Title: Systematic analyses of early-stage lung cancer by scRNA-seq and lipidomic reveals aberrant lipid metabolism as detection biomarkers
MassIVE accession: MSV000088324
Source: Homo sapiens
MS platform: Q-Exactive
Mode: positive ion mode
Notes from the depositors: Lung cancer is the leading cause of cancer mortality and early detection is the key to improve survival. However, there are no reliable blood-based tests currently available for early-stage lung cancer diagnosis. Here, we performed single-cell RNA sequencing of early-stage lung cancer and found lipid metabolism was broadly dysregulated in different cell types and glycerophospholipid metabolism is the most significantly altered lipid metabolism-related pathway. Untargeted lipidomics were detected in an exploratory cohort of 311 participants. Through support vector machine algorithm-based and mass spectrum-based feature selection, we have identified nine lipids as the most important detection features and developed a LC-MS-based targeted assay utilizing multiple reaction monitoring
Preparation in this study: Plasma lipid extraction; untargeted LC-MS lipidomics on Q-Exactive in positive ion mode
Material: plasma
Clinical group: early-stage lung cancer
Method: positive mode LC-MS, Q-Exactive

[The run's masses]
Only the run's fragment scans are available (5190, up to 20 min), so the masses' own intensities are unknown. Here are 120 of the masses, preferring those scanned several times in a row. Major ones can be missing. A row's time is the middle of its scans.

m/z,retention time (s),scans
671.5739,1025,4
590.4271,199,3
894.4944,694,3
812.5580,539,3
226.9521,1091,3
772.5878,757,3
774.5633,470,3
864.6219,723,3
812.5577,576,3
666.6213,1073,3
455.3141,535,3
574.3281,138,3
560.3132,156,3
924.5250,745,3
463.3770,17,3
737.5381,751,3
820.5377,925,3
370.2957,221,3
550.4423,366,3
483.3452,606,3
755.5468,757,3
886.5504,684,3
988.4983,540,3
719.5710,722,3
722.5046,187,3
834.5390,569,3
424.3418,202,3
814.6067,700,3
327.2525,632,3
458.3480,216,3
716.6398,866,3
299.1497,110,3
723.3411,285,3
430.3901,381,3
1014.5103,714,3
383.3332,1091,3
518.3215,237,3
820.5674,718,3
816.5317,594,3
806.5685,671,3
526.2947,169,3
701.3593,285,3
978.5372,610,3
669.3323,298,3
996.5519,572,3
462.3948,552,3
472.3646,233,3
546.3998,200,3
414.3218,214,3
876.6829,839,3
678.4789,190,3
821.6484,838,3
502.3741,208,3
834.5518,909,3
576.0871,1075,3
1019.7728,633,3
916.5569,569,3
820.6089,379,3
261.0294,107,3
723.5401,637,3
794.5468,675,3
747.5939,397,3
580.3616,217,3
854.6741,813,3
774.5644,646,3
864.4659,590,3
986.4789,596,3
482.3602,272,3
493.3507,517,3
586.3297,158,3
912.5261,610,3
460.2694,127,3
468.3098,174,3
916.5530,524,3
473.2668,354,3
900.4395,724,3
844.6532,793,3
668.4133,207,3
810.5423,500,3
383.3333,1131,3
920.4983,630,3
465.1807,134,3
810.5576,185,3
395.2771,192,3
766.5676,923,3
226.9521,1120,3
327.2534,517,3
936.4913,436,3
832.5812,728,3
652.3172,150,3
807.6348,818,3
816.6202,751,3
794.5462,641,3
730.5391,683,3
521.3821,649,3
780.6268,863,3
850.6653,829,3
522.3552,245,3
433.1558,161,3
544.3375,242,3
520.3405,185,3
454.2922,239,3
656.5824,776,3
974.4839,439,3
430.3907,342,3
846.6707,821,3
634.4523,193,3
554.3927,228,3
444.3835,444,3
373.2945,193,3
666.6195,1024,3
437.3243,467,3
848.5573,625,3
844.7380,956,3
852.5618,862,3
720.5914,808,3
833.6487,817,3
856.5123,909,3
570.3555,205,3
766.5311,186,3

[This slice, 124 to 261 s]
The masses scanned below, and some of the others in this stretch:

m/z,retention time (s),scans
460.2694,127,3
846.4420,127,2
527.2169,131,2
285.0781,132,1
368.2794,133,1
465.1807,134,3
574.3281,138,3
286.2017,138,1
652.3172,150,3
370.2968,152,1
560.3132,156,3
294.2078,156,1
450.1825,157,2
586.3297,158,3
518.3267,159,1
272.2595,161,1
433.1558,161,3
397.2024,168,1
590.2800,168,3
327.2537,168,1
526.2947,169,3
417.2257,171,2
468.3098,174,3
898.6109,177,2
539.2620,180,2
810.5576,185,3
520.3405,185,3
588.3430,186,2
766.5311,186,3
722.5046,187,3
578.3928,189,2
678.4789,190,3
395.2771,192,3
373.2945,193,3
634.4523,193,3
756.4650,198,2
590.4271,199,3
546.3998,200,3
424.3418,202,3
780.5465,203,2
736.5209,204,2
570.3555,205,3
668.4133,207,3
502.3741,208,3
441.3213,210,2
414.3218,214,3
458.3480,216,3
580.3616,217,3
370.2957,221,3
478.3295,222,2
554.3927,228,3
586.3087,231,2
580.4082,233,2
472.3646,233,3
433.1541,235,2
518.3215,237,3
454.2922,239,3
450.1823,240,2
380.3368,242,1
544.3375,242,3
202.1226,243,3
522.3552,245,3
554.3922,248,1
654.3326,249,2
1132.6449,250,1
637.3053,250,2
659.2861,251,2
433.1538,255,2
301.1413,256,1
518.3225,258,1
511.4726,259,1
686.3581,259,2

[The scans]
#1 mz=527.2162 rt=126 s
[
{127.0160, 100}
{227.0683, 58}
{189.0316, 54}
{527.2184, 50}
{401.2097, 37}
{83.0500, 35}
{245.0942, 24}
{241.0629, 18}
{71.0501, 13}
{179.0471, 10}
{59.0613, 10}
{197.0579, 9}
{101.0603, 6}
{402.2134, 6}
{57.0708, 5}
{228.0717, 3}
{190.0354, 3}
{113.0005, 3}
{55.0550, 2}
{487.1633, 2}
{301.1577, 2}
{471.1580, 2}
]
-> Likely formula C22H40O10P2 ([M+H]+, ion C22H41O10P2+). Confidence 0.91.
Assigned peaks:
57.0708 C4H9+
71.0501 C4H7O+
83.0500 C5H7O+
101.0603 C5H9O2+
127.0160 C2H8O4P+
179.0471 C6H12O4P+
189.0316 C7H10O4P+
197.0579 C6H14O5P+
227.0683 C7H16O6P+
241.0629 C11H14O4P+
245.0942 C11H18O4P+
401.2097 C20H34O6P+
527.2184 precursor
Chance of each structure for C22H40O10P2 [M+H]+:
13% COP(=O)(OC)OCC(CO)(CO)COP(=O)(OC)Oc1ccc(C(C)(C)C)cc1C(C)(C)C (in silico)
4% COP(=O)(OC)OCC(CO)(CO)COP(=O)(OC)Oc1c(C(C)(C)C)cccc1C(C)(C)C (in silico)
83% other

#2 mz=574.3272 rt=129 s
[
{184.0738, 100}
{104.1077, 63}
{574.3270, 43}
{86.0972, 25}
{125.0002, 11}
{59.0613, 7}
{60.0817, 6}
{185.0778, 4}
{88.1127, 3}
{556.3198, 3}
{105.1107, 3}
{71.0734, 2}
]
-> Ion formula C26H54ClNO8P+; adduct and structure open. Confidence 0.90.
Assigned peaks:
60.0817 C3H10N+
86.0972 C5H12N+
104.1077 C5H14NO+
574.3270 precursor
Chance of each structure for C26H54ClNO8P [M]+:
14% CCCCCCCCC(O)C(Cl)CCCCCCCC(=O)OC(CO)CO[P+]([O-])(O)OCC[N+](C)(C)C
86% other

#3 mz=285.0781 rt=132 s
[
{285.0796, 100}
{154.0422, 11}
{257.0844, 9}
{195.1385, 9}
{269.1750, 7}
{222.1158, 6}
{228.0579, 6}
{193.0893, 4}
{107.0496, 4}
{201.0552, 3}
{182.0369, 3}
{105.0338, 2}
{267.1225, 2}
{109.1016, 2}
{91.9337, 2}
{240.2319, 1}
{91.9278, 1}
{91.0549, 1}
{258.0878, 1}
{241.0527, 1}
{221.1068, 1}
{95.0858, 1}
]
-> Likely formula C16H13ClN2O ([M+H]+, ion C16H14ClN2O+). Confidence 0.99.
Assigned peaks:
91.0549 C7H7+
105.0338 C7H5O+
107.0496 C7H7O+
154.0422 C8H9ClN+
182.0369 C9H9ClNO+
193.0893 C14H11N+•
221.1068 C15H13N2+ (CHClO lost)
222.1158 C15H14N2+•
228.0579 C14H11ClN+ (C2H3NO lost)
241.0527 C14H10ClN2+ (C2H4O lost)
257.0844 C15H14ClN2+ (CO lost)
285.0796 precursor

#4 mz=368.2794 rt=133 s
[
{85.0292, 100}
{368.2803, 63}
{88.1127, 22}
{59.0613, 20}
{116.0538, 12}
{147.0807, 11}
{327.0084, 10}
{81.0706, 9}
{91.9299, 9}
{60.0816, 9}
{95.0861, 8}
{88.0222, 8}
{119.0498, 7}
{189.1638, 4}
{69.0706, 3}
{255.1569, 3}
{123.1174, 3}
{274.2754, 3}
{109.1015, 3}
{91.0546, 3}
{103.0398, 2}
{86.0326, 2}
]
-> Ion formula C21H38NO4+; adduct and structure open. Confidence 0.99. Likely class: Fatty Acyls.
Assigned peaks:
60.0816 C3H10N+
81.0706 C6H9+
85.0292 C4H5O2+
88.1127 C5H14N+
95.0861 C7H11+
119.0498 C8H7O+
147.0807 C10H11O+
368.2803 precursor

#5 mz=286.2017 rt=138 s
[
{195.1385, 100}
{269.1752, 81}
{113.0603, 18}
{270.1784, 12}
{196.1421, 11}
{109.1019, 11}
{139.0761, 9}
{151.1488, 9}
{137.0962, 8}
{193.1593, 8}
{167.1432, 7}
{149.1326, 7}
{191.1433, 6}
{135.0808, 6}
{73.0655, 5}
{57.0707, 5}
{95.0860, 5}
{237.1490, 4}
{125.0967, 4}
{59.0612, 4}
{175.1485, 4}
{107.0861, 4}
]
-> Ion formula C15H28NO4+; adduct and structure open. Confidence 1.00.
Assigned peaks:
57.0707 C4H9+
73.0655 C4H9O+
95.0860 C7H11+
109.1019 C8H13+
113.0603 C6H9O2+
135.0808 C9H11O+
137.0962 C9H13O+
139.0761 C8H11O2+
149.1326 C11H17+
151.1488 C11H19+
167.1432 C11H19O+
191.1433 C13H19O+
193.1593 C13H21O+ (C2H7NO3 lost)
195.1385 C12H19O2+ (C3H9NO2 lost)
237.1490 C14H21O3+
269.1752 C15H25O4+ (NH3 lost)

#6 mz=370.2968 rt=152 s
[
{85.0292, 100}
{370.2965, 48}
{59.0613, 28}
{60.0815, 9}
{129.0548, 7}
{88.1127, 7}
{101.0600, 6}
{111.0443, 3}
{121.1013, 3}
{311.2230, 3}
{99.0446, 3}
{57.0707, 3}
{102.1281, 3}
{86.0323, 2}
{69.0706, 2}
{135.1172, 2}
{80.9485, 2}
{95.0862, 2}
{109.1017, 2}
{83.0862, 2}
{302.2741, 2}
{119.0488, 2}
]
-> acylcarnitine; CAR 14:1; C21H39NO4; [M+H]+.
Assigned peaks:
60.0815 C3H10N+
85.0292 C4H5O2+
88.1127 C5H14N+
101.0600 C5H9O2+
129.0548 C6H9O3+
370.2965 precursor

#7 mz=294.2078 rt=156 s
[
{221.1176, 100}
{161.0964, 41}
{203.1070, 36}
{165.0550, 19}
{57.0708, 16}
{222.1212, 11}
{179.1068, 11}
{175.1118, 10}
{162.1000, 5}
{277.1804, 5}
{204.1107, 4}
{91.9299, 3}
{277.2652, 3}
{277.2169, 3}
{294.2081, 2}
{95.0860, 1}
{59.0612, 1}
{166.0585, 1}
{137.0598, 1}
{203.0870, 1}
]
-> Ion formula C17H28NO3+; adduct and structure open. Confidence 1.00.
Assigned peaks:
57.0708 C4H9+
161.0964 C11H13O+
165.0550 C9H9O3+
175.1118 C12H15O+
179.1068 C11H15O2+
221.1176 C13H17O3+ (C4H11N lost)
277.1804 C17H25O3+ (NH3 lost)
294.2081 precursor

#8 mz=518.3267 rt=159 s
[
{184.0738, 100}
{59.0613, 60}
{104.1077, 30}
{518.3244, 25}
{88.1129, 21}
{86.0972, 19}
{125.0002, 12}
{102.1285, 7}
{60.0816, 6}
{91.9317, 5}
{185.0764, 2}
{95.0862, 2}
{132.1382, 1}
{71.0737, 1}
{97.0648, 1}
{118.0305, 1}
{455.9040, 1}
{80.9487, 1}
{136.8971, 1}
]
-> lysophosphatidylcholine; LPC 18:3; C26H48NO7P; [M+H]+.
Assigned peaks:
60.0816 C3H10N+
86.0972 C5H12N+
88.1129 C5H14N+
102.1285 C6H16N+
104.1077 C5H14NO+
125.0002 C2H6O4P+
184.0738 C5H15NO4P+
518.3244 precursor

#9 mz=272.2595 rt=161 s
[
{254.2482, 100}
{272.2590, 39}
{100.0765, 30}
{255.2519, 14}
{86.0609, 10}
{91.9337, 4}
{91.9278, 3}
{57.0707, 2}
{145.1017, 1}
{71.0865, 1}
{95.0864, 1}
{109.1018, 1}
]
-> Likely formula C16H33NO2 ([M+H]+, ion C16H34NO2+). Confidence 0.81.
Assigned peaks:
86.0609 C4H8NO+
100.0765 C5H10NO+
254.2482 C16H32NO+ (H2O lost)
272.2590 precursor
Chance of each structure for C16H33NO2 [M+H]+:
11% CCCCCCCCCCCCN1CCOC(O)C1 (in silico)
89% other

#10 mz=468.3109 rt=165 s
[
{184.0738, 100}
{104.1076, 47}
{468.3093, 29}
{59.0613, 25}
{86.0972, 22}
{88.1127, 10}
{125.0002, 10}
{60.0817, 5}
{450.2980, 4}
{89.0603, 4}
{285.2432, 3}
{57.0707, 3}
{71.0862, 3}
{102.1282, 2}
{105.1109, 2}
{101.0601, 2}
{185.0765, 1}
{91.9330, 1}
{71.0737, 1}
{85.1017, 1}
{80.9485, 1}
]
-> Lipid: LPC 14:0 (C22H46NO7P, [M+H]+).
Assigned peaks:
60.0817 C3H10N+
86.0972 C5H12N+
88.1127 C5H14N+
104.1076 C5H14NO+
125.0002 C2H6O4P+
184.0738 C5H15NO4P+
468.3093 precursor

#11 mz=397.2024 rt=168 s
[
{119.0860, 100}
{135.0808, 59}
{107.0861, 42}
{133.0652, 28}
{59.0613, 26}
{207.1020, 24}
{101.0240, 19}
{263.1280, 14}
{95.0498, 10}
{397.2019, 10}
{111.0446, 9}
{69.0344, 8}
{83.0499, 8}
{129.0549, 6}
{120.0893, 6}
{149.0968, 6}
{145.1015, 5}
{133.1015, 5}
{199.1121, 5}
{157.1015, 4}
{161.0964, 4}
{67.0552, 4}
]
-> Ion formula probably C24H29O5+. Confidence 0.74.
Assigned peaks:
69.0344 C4H5O+
83.0499 C5H7O+
95.0498 C6H7O+
101.0240 C4H5O3+
107.0861 C8H11+
111.0446 C6H7O2+
119.0860 C9H11+
129.0549 C6H9O3+
133.0652 C9H9O+
133.1015 C10H13+
135.0808 C9H11O+
145.1015 C11H13+
149.0968 C10H13O+
157.1015 C12H13+
199.1121 C14H15O+
207.1020 C12H15O3+
263.1280 C15H19O4+
397.2019 precursor

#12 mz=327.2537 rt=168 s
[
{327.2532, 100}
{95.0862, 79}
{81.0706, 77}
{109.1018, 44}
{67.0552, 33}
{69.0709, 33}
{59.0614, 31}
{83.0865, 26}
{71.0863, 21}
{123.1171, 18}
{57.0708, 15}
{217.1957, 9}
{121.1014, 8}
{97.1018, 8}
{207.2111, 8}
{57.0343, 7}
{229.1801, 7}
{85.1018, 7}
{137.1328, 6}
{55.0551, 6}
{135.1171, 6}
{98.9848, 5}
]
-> Likely formula C19H34O4 ([M+H]+, ion C19H35O4+). Confidence 0.90.
Assigned peaks:
55.0551 C4H7+
57.0343 C3H5O+
57.0708 C4H9+
67.0552 C5H7+
69.0709 C5H9+
71.0863 C5H11+
81.0706 C6H9+
83.0865 C6H11+
85.1018 C6H13+
95.0862 C7H11+
97.1018 C7H13+
109.1018 C8H13+
121.1014 C9H13+
123.1171 C9H15+
135.1171 C10H15+
137.1328 C10H17+
207.2111 C15H27+
217.1957 C16H25+
229.1801 C13H25O3+ (C6H10O lost)
327.2532 precursor

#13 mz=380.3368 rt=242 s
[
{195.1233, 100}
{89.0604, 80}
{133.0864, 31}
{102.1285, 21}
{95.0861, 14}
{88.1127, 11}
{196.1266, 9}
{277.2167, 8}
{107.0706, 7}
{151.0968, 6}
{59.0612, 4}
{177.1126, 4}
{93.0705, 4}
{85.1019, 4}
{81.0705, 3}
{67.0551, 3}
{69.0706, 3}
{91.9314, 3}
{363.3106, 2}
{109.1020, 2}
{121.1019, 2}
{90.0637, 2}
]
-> Ion formula C20H46NO5+; adduct and structure open. Confidence 0.99.
Assigned peaks:
95.0861 C7H11+
107.0706 C4H11O3+
151.0968 C6H15O4+
195.1233 C8H19O5+

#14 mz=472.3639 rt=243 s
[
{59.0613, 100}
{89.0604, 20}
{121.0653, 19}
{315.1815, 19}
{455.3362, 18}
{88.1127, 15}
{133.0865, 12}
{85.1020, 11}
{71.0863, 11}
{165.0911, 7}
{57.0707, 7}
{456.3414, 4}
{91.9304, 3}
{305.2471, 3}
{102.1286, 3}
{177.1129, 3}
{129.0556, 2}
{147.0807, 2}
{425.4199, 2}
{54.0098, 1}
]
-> Likely formula C26H46O6 ([M+NH4]+, ion C26H50NO6+). Confidence 0.73.
Assigned peaks:
57.0707 C4H9+
71.0863 C5H11+
85.1020 C6H13+
121.0653 C8H9O+
165.0911 C10H13O2+
315.1815 C16H27O6+
455.3362 C26H47O6+ (NH3 lost)

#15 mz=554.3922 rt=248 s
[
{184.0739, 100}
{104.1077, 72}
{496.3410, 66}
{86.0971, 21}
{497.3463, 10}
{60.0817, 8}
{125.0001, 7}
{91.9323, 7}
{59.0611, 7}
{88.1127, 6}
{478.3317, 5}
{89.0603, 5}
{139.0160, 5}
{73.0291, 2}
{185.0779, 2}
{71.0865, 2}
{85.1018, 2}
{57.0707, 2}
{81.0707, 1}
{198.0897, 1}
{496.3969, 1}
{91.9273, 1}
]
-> Likely formula C26H53N2O7P ([M+NH4]+, ion C26H57N3O7P+). Confidence 0.72.
Assigned peaks:
59.0611 C2H7N2+
60.0817 C3H10N+
86.0971 C5H12N+
88.1127 C5H14N+
104.1077 C5H14NO+
139.0160 C3H8O4P+
478.3317 C24H49NO6P+ (C2H8N2O lost)
496.3410 C24H51NO7P+ (C2H6N2 lost)

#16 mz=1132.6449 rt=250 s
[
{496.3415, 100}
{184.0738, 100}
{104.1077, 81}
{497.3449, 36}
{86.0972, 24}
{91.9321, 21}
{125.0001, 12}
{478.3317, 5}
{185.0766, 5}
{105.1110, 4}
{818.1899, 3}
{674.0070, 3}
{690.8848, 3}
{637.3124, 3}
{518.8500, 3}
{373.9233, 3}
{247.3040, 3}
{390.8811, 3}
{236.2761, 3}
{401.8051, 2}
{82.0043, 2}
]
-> Small ions: 104.1077 C5H14NO+, 86.0972 C5H12N+. Possible markers: 104.1077 (choline).

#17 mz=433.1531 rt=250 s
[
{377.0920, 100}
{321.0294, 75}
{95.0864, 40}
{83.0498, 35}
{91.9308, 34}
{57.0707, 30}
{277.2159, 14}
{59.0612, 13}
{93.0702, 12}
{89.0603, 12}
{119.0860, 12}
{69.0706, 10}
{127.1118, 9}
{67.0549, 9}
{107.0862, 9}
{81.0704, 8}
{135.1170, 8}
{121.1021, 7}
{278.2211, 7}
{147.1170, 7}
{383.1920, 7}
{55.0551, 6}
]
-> Precursor loses C4H8 to 377.0920. Small ions: 121.1021 C9H13+, 119.0860 C9H11+, 107.0862 C8H11+, 95.0864 C7H11+, 93.0702 C7H9+, 89.0603 C4H9O2+, 81.0704 C6H9+, 69.0706 C5H9+, 67.0549 C5H7+, 59.0612 C2H7N2+, 57.0707 C4H9+, 55.0551 C4H7+. Candidate ion formulas, none certain: C21H26N2O6P+, score 0.18; C19H29O9S+, score 0.15.

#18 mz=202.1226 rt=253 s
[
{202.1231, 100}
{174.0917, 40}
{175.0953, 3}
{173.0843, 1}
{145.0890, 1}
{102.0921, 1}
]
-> [M+H]+ of C13H15NO; best candidate, uncertain: 6-ethoxy-2,4-dimethylquinoline, CCOc1ccc2nc(C)cc(C)c2c1. Confidence 0.67. Likely class: Quinolines and derivatives.
Assigned peaks:
174.0917 C11H12NO+ (C2H4 lost)
202.1231 precursor
Chance of each structure for C13H15NO [M+H]+:
67% 6-ethoxy-2,4-dimethylquinoline, CCOc1ccc2nc(C)cc(C)c2c1
33% other

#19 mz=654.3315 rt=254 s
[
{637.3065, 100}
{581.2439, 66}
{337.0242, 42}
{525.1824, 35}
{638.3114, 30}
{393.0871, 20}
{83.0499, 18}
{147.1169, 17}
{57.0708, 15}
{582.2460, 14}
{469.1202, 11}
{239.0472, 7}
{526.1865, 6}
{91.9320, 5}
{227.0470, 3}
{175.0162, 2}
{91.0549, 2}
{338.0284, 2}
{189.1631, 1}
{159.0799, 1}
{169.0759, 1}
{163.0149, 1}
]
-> [M+NH4]+ of C33H50O8P2; best candidate, uncertain: CC(C)(C)c1ccc(OP2(=O)OCC3(CO2)COP(=O)(Oc2ccc(C(C)(C)C)cc2C(C)(C)C)OC3)c(C(C)(C)C)c1. Confidence 0.64.
Assigned peaks:
57.0708 C4H9+
83.0499 C5H7O+
147.1169 C11H15+
393.0871 C15H23O8P2+
469.1202 C21H27O8P2+
525.1824 C25H35O8P2+
581.2439 C29H43O8P2+ (C4H11N lost)
637.3065 C33H51O8P2+ (NH3 lost)
Chance of each structure for C33H50O8P2 [M+NH4]+:
64% CC(C)(C)c1ccc(OP2(=O)OCC3(CO2)COP(=O)(Oc2ccc(C(C)(C)C)cc2C(C)(C)C)OC3)c(C(C)(C)C)c1
36% other

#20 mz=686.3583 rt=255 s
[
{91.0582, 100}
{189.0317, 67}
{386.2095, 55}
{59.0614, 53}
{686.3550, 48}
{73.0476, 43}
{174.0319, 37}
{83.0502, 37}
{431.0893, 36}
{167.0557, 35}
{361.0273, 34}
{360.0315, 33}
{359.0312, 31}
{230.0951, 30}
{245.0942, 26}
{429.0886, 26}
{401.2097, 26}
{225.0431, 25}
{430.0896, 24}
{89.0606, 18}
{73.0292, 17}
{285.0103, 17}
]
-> Ion formula probably C34H58NO9P2+. This scan alone may not settle the call. Confidence 0.77.
Assigned peaks:
73.0292 C3H5O2+
83.0502 C5H7O+
167.0557 C5H11O6+
174.0319 C6H9NO3P+
189.0317 C7H10O4P+
225.0431 C13H7NO3+•
230.0951 C10H17NO3P+
245.0942 C11H18O4P+
386.2095 C19H33NO5P+
401.2097 C20H34O6P+
429.0886 C18H23O8P2+
431.0893 C17H23NO8P2+•
686.3550 precursor

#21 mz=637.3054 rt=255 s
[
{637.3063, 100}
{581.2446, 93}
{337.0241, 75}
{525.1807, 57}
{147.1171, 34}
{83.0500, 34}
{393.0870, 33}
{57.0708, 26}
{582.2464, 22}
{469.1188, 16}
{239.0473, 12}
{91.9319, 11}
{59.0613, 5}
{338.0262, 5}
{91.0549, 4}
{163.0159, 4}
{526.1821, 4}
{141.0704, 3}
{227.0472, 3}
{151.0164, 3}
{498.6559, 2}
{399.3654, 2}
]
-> Appears at about the same time as scan 19, and the two masses fit one molecule, C33H50O8P2, as [M+NH4]+ there and [M+H]+ here. That would make the ion C33H51O8P2+.
Assigned peaks:
57.0708 C4H9+
83.0500 C5H7O+
91.0549 C7H7+
147.1171 C11H15+
163.0159 C5H8O4P+
393.0870 C15H23O8P2+
469.1188 C21H27O8P2+
525.1807 C25H35O8P2+
581.2446 C29H43O8P2+ (C4H8 lost)
637.3063 precursor

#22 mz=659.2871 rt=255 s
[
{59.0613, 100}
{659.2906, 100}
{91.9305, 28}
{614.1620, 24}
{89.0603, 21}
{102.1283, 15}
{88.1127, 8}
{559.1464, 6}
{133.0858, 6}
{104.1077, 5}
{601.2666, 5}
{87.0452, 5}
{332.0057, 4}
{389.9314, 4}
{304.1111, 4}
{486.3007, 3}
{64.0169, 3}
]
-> Elutes with scan 19, and together they fit one molecule, C33H50O8P2, as [M+NH4]+ there and [M+Na]+ here. The ion is then C33H50NaO8P2+.

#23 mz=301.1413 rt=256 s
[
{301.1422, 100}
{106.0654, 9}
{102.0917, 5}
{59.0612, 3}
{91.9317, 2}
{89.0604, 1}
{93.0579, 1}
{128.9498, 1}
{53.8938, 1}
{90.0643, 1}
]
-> Small ions: 106.0654 C7H8N+, 89.0604 C4H9O2+, 59.0612 C2H7N2+. Possible markers: 89.0604 (polyethylene glycol unit). Candidate ion formulas, none certain: C14H17N6O2+, score 0.09.

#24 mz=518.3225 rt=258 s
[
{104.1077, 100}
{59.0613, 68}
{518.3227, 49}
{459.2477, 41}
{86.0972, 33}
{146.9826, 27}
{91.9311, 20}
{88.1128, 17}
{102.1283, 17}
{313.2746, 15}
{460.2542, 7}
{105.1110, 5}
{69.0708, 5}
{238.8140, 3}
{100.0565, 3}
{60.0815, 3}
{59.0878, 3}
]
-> Tentatively the lipid LPC 16:0 (C24H50NO7P, [M+Na]+). Confidence 0.68.
Assigned peaks:
69.0708 C5H9+
86.0972 C5H12N+
88.1128 C5H14N+
102.1283 C6H16N+
104.1077 C5H14NO+
146.9826 C2H5NaO4P+
313.2746 C19H37O3+
459.2477 C21H41NaO7P+ (C3H9N lost)
518.3227 precursor

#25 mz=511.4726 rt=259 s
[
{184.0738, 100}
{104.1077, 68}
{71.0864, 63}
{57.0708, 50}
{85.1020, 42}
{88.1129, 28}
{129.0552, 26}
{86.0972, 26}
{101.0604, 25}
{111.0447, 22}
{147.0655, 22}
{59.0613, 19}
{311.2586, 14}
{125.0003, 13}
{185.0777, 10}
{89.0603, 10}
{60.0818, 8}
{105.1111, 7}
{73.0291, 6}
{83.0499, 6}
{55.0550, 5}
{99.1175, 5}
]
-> Small ions: 104.1077 C5H14NO+, 89.0603 C4H9O2+, 88.1129 C5H14N+, 86.0972 C5H12N+, 85.1020 C6H13+, 73.0291 C3H5O2+, 71.0864 C5H11+, 60.0818 C3H10N+, 59.0613 C2H7N2+, 57.0708 C4H9+, 55.0550 C4H7+. Possible markers: 104.1077 (choline).

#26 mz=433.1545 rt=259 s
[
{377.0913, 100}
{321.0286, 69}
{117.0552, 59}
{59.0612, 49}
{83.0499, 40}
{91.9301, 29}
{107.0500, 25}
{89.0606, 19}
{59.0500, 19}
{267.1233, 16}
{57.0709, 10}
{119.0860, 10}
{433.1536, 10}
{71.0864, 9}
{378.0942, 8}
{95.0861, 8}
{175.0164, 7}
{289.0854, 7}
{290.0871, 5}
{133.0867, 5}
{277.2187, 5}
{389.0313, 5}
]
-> Precursor loses C4H8 to 377.0913. Small ions: 119.0860 C9H11+, 117.0552 C5H9O3+, 95.0861 C7H11+, 89.0606 C4H9O2+, 71.0864 C5H11+, 59.0612 C2H7N2+, 59.0500 C3H7O+, 57.0709 C4H9+. Possible markers: 89.0606 (polyethylene glycol unit). Candidate ion formulas, none certain: C20H25N4O5S+, score 0.16.

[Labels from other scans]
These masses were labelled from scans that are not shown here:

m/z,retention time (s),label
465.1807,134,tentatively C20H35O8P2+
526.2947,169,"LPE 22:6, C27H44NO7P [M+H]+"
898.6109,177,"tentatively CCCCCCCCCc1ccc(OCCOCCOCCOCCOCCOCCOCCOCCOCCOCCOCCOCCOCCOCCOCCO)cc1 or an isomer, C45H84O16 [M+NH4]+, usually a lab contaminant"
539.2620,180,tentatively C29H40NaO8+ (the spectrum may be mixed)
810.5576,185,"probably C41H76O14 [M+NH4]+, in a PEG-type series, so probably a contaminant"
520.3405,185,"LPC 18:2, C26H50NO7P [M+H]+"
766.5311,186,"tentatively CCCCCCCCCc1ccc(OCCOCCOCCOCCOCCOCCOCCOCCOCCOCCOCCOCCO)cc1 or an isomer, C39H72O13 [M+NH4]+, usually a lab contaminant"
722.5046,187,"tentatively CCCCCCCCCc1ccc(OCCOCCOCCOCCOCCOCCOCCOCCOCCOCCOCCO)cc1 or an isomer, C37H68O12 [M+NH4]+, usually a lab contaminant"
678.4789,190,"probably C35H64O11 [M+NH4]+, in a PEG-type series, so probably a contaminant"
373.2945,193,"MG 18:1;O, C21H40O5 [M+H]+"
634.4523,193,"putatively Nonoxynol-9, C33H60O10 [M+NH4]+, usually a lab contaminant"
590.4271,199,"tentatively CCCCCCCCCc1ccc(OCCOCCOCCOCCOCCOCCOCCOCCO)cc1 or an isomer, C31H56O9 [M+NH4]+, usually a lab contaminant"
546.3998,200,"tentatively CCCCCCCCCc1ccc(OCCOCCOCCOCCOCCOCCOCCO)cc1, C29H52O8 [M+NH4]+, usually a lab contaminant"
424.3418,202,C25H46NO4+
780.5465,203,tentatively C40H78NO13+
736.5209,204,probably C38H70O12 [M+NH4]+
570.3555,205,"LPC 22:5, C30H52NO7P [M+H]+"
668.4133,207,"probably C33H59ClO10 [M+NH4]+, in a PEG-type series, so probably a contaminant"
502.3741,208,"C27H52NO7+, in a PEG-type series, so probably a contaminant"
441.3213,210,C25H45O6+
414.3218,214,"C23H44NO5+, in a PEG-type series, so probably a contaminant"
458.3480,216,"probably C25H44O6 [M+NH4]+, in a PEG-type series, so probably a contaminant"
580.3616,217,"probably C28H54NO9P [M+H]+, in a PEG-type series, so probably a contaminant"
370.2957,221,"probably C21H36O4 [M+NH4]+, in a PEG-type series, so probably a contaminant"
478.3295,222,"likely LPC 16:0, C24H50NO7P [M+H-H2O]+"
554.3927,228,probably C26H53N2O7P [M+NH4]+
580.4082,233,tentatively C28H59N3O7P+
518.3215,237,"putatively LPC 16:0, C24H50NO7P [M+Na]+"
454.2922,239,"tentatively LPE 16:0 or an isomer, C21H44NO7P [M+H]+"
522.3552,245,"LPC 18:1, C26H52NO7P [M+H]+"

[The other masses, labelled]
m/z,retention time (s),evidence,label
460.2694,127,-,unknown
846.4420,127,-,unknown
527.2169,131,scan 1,probably C22H40O10P2 [M+H]+
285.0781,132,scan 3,probably C16H13ClN2O [M+H]+
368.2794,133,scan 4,C21H38NO4+
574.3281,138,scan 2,C26H54ClNO8P+
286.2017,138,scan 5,C15H28NO4+
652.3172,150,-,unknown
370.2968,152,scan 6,"CAR 14:1, C21H39NO4 [M+H]+"
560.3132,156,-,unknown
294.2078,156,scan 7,C17H28NO3+
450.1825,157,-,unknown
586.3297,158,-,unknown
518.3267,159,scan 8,"LPC 18:3, C26H48NO7P [M+H]+"
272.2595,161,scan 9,probably C16H33NO2 [M+H]+
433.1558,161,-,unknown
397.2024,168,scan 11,tentatively C24H29O5+
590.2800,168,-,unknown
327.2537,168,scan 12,probably C19H34O4 [M+H]+
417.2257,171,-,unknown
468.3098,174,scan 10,"LPC 14:0, C22H46NO7P [M+H]+"
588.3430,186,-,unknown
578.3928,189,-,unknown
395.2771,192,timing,probably [M+Na]+ of the molecule that gives 373.2945 (MG 18:1;O)
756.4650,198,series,"likely a PEG-type polymer or detergent, in a series with steps of C2H4O"
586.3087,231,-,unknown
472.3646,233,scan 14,probably C26H46O6 [M+NH4]+
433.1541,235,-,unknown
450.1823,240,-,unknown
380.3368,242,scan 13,C20H46NO5+
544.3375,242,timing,probably [M+Na]+ of the molecule that gives 522.3552 (LPC 18:1)
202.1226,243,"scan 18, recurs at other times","tentatively 6-ethoxy-2,4-dimethylquinoline, C13H15NO [M+H]+ (perhaps background, or a peak's tail)"
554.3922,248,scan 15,probably C26H53N2O7P [M+NH4]+
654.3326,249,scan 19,"tentatively CC(C)(C)c1ccc(OP2(=O)OCC3(CO2)COP(=O)(Oc2ccc(C(C)(C)C)cc2C(C)(C)C)OC3)c(C(C)(C)C)c1, C33H50O8P2 [M+NH4]+, usually a lab contaminant"
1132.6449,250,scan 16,unknown
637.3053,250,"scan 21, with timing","probably [M+H]+ of the molecule that gives 654.3326 (C33H50O8P2), usually a lab contaminant"
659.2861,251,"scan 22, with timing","probably [M+Na]+ of the molecule that gives 654.3326 (C33H50O8P2), usually a lab contaminant"
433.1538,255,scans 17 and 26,unknown
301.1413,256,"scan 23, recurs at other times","unknown (perhaps background, or a peak's tail)"
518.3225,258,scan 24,"tentatively LPC 16:0, C24H50NO7P [M+Na]+"
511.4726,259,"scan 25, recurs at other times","unknown (perhaps background, or a peak's tail)"
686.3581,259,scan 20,tentatively C34H58NO9P2+

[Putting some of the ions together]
- At 193 s, 2 masses probably come from one molecule, MG 18:1;O (C21H40O5): 373.2945 [M+H]+ and 395.2771 [M+Na]+.
- At 245 s, 2 masses probably come from one molecule, LPC 18:1 (C26H52NO7P): 522.3552 [M+H]+ and 544.3375 [M+Na]+.
- At 249 s, 3 masses probably come from one molecule, tentatively CC(C)(C)c1ccc(OP2(=O)OCC3(CO2)COP(=O)(Oc2ccc(C(C)(C)C)cc2C(C)(C)C)OC3)c(C(C)(C)C)c1 (C33H50O8P2), usually a lab contaminant: 654.3326 [M+NH4]+, 637.3053 [M+H]+ and 659.2861 [M+Na]+.